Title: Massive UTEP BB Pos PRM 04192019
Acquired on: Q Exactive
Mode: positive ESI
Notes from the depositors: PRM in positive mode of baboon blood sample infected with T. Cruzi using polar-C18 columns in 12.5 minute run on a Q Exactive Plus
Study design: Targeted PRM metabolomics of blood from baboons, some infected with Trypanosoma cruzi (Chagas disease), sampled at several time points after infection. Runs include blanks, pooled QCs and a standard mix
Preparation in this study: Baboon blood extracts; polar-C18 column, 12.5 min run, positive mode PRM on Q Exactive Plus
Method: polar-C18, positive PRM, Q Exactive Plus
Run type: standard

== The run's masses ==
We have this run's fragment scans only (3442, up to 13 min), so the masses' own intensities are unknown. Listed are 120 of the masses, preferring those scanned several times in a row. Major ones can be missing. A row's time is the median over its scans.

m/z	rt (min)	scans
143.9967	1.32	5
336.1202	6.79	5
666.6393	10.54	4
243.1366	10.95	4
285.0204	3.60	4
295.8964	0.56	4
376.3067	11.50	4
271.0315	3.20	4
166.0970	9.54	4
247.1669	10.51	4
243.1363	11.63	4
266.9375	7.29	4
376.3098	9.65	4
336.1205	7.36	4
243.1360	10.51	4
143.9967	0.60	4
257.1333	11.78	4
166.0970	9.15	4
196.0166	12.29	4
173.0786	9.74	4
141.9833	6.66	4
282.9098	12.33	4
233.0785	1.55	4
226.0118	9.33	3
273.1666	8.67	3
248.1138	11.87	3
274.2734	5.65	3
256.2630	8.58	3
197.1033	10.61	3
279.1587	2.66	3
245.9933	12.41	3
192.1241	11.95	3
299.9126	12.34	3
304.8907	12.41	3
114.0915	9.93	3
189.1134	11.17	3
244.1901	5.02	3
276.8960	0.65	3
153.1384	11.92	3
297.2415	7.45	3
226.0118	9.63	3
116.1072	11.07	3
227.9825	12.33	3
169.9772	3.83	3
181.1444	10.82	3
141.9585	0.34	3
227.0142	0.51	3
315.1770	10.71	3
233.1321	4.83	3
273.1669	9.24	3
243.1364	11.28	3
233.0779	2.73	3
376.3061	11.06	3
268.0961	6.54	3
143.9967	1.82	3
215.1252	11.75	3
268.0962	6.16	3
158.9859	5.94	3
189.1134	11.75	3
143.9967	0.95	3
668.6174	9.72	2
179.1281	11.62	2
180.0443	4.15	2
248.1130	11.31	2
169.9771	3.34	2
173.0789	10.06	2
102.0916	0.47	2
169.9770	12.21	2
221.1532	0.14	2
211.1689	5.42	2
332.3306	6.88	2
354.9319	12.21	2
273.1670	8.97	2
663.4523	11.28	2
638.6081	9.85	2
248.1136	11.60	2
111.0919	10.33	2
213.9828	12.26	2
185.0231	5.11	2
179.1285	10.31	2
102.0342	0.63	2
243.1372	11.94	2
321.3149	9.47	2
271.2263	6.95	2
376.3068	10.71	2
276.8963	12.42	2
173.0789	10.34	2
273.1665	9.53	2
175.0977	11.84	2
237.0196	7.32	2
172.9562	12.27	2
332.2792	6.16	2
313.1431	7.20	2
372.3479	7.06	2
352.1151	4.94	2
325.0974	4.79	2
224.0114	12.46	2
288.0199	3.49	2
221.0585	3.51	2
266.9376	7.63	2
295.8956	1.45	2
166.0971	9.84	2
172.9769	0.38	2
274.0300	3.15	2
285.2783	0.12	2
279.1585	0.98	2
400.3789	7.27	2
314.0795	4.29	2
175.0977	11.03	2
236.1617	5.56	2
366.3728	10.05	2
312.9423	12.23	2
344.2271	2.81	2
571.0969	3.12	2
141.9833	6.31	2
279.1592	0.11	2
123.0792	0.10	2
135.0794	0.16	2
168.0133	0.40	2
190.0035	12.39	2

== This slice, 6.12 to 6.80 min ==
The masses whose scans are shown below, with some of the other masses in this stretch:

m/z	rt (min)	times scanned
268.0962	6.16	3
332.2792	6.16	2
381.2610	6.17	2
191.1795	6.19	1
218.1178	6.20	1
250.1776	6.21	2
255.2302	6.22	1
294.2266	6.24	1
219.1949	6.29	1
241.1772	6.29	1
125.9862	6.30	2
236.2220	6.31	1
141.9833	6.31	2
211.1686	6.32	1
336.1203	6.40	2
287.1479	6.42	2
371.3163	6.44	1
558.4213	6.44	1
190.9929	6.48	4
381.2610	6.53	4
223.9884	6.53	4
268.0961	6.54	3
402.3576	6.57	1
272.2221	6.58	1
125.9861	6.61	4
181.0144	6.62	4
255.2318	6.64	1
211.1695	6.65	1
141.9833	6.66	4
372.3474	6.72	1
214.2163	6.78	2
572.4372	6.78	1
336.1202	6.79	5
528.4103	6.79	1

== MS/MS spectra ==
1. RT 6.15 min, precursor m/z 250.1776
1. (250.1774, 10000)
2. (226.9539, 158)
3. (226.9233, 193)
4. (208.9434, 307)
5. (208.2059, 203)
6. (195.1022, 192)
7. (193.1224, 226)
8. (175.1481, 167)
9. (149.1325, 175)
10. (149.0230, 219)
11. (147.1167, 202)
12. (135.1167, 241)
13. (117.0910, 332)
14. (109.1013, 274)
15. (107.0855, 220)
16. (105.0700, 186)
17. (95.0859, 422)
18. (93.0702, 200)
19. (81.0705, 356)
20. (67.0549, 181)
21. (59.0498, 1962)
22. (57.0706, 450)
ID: C13H25NNaO2+; most likely C13H25NO2 as [M+Na]+. No structure assigned. Another ion of the same compound would help confirm this. Estimated probability 0.80.
Peak formulas, by exact mass: 57.0706: C4H9+; 59.0498: C3H7O+; 67.0549: C5H7+; 81.0705: C6H9+; 93.0702: C7H9+; 95.0859: C7H11+; 105.0700: C8H9+; 107.0855: C8H11+; 109.1013: C8H13+; 117.0910: C6H13O2+; 135.1167: C10H15+; 147.1167: C11H15+; 149.1325: C11H17+; 175.1481: C13H19+; 250.1774: C13H25NNaO2+ precursor

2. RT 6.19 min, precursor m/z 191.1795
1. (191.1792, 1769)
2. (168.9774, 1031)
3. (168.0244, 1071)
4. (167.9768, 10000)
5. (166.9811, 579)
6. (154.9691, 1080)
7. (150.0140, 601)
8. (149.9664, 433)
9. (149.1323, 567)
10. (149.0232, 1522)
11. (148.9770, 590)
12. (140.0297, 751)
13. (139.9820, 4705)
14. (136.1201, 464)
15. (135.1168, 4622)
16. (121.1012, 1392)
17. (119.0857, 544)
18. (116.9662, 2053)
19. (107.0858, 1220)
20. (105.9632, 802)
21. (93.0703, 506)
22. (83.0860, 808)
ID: Ion formula probably C14H23+. Possibly formed in the source. Much of the strong signal is not assigned to this ion.

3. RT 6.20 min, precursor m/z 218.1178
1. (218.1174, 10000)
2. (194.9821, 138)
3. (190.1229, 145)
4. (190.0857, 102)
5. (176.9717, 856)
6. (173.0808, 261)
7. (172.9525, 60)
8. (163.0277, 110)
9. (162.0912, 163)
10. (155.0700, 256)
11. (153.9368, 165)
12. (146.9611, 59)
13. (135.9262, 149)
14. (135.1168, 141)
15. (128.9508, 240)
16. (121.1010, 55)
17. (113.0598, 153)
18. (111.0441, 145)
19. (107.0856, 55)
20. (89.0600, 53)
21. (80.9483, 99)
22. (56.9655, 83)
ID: Neutral losses: CO to 190.1229. Fragments with one fitting formula: 135.1168 C10H15+, 121.1010 C9H13+, 113.0598 C6H9O2+, 111.0441 C6H7O2+, 107.0856 C8H11+.

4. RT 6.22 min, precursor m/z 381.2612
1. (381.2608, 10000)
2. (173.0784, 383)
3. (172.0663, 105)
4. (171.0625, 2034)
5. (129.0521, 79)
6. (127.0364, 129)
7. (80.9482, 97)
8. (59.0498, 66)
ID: Ion formula probably C20H38NaO5+. Estimated probability 0.67.
Peak formulas, by exact mass: 127.0364: C4H8NaO3+; 171.0625: C6H12NaO4+; 173.0784: C6H14NaO4+; 381.2608: C20H38NaO5+ precursor

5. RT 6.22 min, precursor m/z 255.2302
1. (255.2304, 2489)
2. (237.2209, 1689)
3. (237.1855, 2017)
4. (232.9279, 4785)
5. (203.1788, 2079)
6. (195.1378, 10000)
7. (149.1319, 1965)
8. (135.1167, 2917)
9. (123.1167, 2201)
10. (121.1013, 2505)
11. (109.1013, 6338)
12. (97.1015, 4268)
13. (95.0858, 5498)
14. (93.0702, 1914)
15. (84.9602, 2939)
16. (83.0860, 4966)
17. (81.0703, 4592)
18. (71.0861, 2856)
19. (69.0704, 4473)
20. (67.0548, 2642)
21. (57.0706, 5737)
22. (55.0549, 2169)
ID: Composition C16H31O2+; not identified further. Estimated probability 1.00. Class: Fatty Acyls.
Peak formulas, by exact mass: 55.0549: C4H7+; 57.0706: C4H9+; 67.0548: C5H7+; 69.0704: C5H9+; 71.0861: C5H11+; 81.0703: C6H9+; 83.0860: C6H11+; 93.0702: C7H9+; 95.0858: C7H11+; 97.1015: C7H13+; 109.1013: C8H13+; 121.1013: C9H13+; 123.1167: C9H15+; 135.1167: C10H15+; 203.1788: C15H23+; 237.2209: C16H29O+ loss of H2O; 255.2304: C16H31O2+ precursor

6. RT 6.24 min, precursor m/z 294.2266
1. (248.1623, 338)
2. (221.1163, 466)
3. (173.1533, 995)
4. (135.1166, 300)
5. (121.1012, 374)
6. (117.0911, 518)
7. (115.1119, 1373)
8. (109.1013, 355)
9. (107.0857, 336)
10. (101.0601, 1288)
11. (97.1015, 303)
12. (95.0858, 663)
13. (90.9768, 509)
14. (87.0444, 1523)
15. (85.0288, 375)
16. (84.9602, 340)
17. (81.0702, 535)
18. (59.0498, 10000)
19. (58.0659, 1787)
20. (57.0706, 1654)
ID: C14H32NO5+; most likely C14H28O5 as [M+NH4]+. No structure assigned. Estimated probability 0.82.
Peak formulas, by exact mass: 57.0706: C4H9+; 59.0498: C3H7O+; 81.0702: C6H9+; 87.0444: C4H7O2+; 95.0858: C7H11+; 101.0601: C5H9O2+; 115.1119: C7H15O+; 117.0911: C6H13O2+; 173.1533: C10H21O2+

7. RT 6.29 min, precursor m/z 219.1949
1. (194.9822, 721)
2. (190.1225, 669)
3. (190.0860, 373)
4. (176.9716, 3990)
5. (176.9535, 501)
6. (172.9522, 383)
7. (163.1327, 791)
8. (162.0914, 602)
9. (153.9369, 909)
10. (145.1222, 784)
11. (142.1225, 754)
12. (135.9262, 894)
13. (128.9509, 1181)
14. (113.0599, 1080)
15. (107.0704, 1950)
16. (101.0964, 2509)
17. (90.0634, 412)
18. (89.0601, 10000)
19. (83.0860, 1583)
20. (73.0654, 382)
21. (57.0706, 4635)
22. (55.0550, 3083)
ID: Tentatively 1-[2-(2-butoxyethoxy)ethoxy]butane, CCCCOCCOCCOCCCC (C12H26O3, [M+H]+). Estimated probability 0.69.
Peak formulas, by exact mass: 55.0550: C4H7+; 57.0706: C4H9+; 83.0860: C6H11+; 101.0964: C6H13O+; 107.0704: C4H11O3+; 145.1222: C8H17O2+ loss of C4H10O; 163.1327: C8H19O3+ loss of C4H8
Ranked candidates for C12H26O3 [M+H]+: 1-[2-(2-butoxyethoxy)ethoxy]butane, CCCCOCCOCCOCCCC: 0.69; not listed: 0.31

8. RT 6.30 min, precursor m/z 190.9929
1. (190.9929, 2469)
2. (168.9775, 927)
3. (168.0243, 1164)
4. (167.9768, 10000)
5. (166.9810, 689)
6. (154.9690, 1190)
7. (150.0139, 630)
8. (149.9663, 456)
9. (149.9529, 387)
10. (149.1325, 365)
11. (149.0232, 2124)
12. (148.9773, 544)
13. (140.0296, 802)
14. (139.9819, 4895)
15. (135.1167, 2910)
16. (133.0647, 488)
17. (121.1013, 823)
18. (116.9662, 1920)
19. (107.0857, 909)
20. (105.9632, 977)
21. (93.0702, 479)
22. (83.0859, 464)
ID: Unassigned.

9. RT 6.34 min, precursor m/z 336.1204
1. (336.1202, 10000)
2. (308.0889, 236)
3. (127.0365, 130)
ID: Ion formula probably C18H19NNaO4+. This scan alone may not settle the call. Estimated probability 0.85.
Peak formulas, by exact mass: 127.0365: C4H8NaO3+; 308.0889: C16H15NNaO4+ loss of C2H4; 336.1202: C18H19NNaO4+ precursor
Ranked candidates for C18H19NO4 [M+Na]+: CCOC(=O)c1c(-c2ccccc2)c(C(C)=O)c(=O)n(C)c1C: 0.05; diethyl 2-[(naphthalen-1-ylamino)methylidene]propanedioate, CCOC(=O)C(=CNc1cccc2ccccc12)C(=O)OCC: 0.04; CCOC(=O)c1ncc2c(c1COC)-c1cc(OC)ccc1C2: 0.03; not listed: 0.88

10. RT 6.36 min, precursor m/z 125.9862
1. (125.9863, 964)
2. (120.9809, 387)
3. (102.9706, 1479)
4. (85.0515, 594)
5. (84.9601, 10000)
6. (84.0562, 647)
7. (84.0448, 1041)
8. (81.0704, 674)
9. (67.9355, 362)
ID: Likely calcium adduct ion: CaC3H4NO2+. Estimated probability 0.65.

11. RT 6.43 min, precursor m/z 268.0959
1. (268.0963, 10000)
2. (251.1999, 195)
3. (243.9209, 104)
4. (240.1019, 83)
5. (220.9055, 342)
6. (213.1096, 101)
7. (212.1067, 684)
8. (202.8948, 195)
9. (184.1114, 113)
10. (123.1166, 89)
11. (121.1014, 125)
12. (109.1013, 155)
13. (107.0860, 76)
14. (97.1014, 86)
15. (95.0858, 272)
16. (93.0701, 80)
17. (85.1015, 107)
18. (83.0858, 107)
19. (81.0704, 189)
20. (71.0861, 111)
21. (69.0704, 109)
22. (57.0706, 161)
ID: Composition C16H14NO3+; not identified further. This scan alone may not settle the call.

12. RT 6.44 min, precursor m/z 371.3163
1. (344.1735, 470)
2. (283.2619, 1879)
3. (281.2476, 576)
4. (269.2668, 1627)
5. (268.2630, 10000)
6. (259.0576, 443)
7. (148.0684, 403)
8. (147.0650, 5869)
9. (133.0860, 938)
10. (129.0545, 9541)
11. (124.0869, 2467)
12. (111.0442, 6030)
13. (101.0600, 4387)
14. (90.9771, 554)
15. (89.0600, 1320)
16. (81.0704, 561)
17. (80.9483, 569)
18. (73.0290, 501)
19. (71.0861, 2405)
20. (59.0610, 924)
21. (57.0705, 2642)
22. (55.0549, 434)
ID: Composition C22H43O4+; not identified further. Estimated probability 1.00.
Peak formulas, by exact mass: 55.0549: C4H7+; 57.0705: C4H9+; 71.0861: C5H11+; 73.0290: C3H5O2+; 81.0704: C6H9+; 101.0600: C5H9O2+; 111.0442: C6H7O2+; 129.0545: C6H9O3+; 147.0650: C6H11O4+; 281.2476: C18H33O2+ loss of C4H10O2

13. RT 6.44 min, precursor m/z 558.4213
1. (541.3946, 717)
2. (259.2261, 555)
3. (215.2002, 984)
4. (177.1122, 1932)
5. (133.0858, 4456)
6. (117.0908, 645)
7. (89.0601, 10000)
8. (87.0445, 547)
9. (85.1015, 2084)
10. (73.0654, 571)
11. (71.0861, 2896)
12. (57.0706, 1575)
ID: Tentatively CCCCCCCCCOCCOCCOCCOCCOCCOCCOCCOCCOCCO (C27H56O10, [M+NH4]+). Estimated probability 0.54.
Peak formulas, by exact mass: 57.0706: C4H9+; 71.0861: C5H11+; 73.0654: C4H9O+; 85.1015: C6H13+; 87.0445: C4H7O2+; 89.0601: C4H9O2+; 117.0908: C6H13O2+; 133.0858: C6H13O3+; 177.1122: C8H17O4+; 215.2002: C13H27O2+; 259.2261: C15H31O3+; 541.3946: C27H57O10+ loss of NH3
Ranked candidates for C27H56O10 [M+NH4]+: CCCCCCCCCOCCOCCOCCOCCOCCOCCOCCOCCOCCO: 0.54; not listed: 0.46

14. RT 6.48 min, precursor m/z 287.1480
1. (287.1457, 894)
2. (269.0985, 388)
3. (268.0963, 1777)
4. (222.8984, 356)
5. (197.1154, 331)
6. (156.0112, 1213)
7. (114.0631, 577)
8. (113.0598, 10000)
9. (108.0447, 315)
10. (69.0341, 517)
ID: Fragments with one fitting formula: 113.0598 C6H9O2+, 69.0341 C4H5O+. Candidate ion formulas, none certain: C14H23O6+ 0.27.

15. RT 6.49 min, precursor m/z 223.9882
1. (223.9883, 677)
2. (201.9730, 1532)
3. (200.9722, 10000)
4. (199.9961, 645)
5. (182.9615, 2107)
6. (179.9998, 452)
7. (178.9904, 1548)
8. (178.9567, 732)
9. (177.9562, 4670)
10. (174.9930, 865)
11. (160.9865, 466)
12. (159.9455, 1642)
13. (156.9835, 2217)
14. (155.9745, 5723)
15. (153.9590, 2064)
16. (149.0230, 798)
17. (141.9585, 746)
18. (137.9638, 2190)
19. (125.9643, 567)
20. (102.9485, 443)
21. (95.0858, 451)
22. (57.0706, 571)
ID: Likely inorganic or metal-containing ion. Estimated probability 0.80.

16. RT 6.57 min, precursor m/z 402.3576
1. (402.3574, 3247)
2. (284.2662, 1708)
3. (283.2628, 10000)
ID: Likely 2-hexadecanoyloxyethyl-bis(2-hydroxyethyl)-methylazanium, CCCCCCCCCCCCCCCC(=O)OCC[N+](C)(CCO)CCO or a close isomer (C23H48NO4, [M]+). Estimated probability 0.70.
Peak formulas, by exact mass: 283.2628: C18H35O2+; 402.3574: C23H48NO4+ precursor

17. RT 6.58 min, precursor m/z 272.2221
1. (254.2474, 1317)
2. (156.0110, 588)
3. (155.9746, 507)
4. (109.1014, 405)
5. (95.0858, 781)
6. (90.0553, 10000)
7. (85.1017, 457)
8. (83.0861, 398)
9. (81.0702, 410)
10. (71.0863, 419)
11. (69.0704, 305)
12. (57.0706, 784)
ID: Tentatively the lipid FA 12:0 amide of alanine (C15H29NO3, [M+H]+). Estimated probability 0.88.
Peak formulas, by exact mass: 57.0706: C4H9+; 71.0863: C5H11+; 81.0702: C6H9+; 85.1017: C6H13+; 90.0553: C3H8NO2+; 95.0858: C7H11+; 109.1014: C8H13+

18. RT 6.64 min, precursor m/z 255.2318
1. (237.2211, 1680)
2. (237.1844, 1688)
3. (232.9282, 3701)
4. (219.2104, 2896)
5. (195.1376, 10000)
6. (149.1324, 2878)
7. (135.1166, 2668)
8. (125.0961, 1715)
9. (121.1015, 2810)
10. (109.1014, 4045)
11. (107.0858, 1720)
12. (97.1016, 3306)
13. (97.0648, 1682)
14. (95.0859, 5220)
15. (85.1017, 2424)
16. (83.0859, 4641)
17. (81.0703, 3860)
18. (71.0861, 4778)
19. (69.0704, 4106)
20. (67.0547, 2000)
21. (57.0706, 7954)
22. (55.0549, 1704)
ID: Composition C16H31O2+; not identified further. Estimated probability 1.00. Class: Fatty Acyls.
Peak formulas, by exact mass: 55.0549: C4H7+; 57.0706: C4H9+; 67.0547: C5H7+; 69.0704: C5H9+; 71.0861: C5H11+; 81.0703: C6H9+; 83.0859: C6H11+; 85.1017: C6H13+; 95.0859: C7H11+; 97.0648: C6H9O+; 97.1016: C7H13+; 107.0858: C8H11+; 109.1014: C8H13+; 121.1015: C9H13+; 125.0961: C8H13O+; 135.1166: C10H15+; 219.2104: C16H27+ loss of 2 H2O; 237.2211: C16H29O+ loss of H2O

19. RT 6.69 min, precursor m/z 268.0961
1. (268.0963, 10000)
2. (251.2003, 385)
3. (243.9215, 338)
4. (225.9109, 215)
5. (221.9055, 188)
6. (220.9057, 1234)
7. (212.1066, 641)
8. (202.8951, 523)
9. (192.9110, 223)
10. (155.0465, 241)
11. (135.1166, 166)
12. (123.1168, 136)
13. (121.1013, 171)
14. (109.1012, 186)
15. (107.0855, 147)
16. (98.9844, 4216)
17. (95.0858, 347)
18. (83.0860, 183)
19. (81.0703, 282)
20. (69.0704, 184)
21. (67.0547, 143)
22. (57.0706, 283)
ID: Fragments with one fitting formula: 95.0858 C7H11+, 81.0703 C6H9+, 57.0706 C4H9+.

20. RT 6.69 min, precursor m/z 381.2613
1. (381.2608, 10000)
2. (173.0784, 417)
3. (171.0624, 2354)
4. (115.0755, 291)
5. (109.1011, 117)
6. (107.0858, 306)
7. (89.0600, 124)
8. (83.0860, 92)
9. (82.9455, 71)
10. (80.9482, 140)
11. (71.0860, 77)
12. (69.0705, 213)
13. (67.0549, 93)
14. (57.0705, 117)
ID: Fragments with one fitting formula: 115.0755 C6H11O2+, 107.0858 C8H11+, 89.0600 C4H9O2+, 69.0705 C5H9+. Candidate ion formulas, none certain: C20H38NaO5+ 0.08.

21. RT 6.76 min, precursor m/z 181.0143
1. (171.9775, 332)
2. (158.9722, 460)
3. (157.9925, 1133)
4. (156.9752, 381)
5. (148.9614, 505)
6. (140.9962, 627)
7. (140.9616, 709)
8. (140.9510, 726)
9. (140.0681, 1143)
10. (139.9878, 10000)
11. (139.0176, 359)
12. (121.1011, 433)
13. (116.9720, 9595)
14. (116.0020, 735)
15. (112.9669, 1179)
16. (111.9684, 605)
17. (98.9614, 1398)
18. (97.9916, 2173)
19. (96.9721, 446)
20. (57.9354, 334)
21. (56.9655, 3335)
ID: Likely inorganic or metal-containing ion. Estimated probability 0.80.

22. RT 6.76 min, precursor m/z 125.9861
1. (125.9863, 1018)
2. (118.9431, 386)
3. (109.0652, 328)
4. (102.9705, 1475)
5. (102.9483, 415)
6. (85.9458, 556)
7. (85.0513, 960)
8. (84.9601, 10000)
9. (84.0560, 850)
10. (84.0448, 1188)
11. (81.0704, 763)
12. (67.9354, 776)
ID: Likely inorganic or metal-containing ion. Estimated probability 0.80.

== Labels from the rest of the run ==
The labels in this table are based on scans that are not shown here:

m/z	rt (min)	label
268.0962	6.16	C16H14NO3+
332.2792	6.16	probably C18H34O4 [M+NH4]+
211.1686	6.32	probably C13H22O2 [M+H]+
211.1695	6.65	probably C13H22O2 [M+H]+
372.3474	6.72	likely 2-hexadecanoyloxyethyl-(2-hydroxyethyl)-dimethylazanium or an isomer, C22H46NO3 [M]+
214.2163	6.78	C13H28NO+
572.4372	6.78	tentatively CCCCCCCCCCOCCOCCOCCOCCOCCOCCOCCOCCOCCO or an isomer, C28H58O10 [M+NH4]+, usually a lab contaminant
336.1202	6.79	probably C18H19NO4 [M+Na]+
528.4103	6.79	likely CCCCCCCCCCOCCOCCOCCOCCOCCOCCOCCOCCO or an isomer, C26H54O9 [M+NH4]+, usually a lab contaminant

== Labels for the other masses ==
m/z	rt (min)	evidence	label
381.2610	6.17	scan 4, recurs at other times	tentatively C20H38NaO5+ (perhaps background, or a peak's tail)
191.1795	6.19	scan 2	tentatively C14H23+ (the spectrum may be mixed)
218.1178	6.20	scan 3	unknown
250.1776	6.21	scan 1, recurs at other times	probably C13H25NO2 [M+Na]+ (perhaps background, or a peak's tail)
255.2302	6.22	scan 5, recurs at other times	C16H31O2+ (perhaps background, or a peak's tail)
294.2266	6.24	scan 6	probably C14H28O5 [M+NH4]+
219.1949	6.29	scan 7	tentatively 1-[2-(2-butoxyethoxy)ethoxy]butane, C12H26O3 [M+H]+, usually a lab contaminant
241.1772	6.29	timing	probably [M+Na]+ of the molecule that gives 219.1949 (tentatively 1-[2-(2-butoxyethoxy)ethoxy]butane), usually a lab contaminant
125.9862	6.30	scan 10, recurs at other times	probably a calcium adduct ion (perhaps background, or a peak's tail)
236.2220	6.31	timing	probably [M+NH4]+ of the molecule that gives 219.1949 (tentatively 1-[2-(2-butoxyethoxy)ethoxy]butane), usually a lab contaminant
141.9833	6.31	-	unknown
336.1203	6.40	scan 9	tentatively C18H19NNaO4+
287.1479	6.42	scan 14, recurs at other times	unknown (perhaps background, or a peak's tail)
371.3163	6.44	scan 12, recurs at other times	C22H43O4+ (perhaps background, or a peak's tail)
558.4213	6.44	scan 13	tentatively CCCCCCCCCOCCOCCOCCOCCOCCOCCOCCOCCOCCO, C27H56O10 [M+NH4]+, usually a lab contaminant
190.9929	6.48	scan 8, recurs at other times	unknown (perhaps background, or a peak's tail)
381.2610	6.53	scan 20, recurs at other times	unknown (perhaps background, or a peak's tail)
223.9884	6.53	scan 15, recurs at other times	probably an inorganic or metal-containing ion (perhaps background, or a peak's tail)
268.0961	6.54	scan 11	probably C16H14NO3+
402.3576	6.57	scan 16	likely 2-hexadecanoyloxyethyl-bis(2-hydroxyethyl)-methylazanium or an isomer, C23H48NO4 [M]+, usually a lab contaminant
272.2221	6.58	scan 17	tentatively FA 12:0 amide of alanine, C15H29NO3 [M+H]+
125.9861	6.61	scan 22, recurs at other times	probably an inorganic or metal-containing ion (perhaps background, or a peak's tail)
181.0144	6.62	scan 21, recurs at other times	probably an inorganic or metal-containing ion (perhaps background, or a peak's tail)
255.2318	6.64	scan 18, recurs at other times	C16H31O2+ (perhaps background, or a peak's tail)
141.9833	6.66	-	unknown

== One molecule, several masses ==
- At 6.29 min, 3 masses probably come from one molecule, tentatively 1-[2-(2-butoxyethoxy)ethoxy]butane (C12H26O3), usually a lab contaminant: 219.1949 [M+H]+, 241.1772 [M+Na]+ and 236.2220 [M+NH4]+.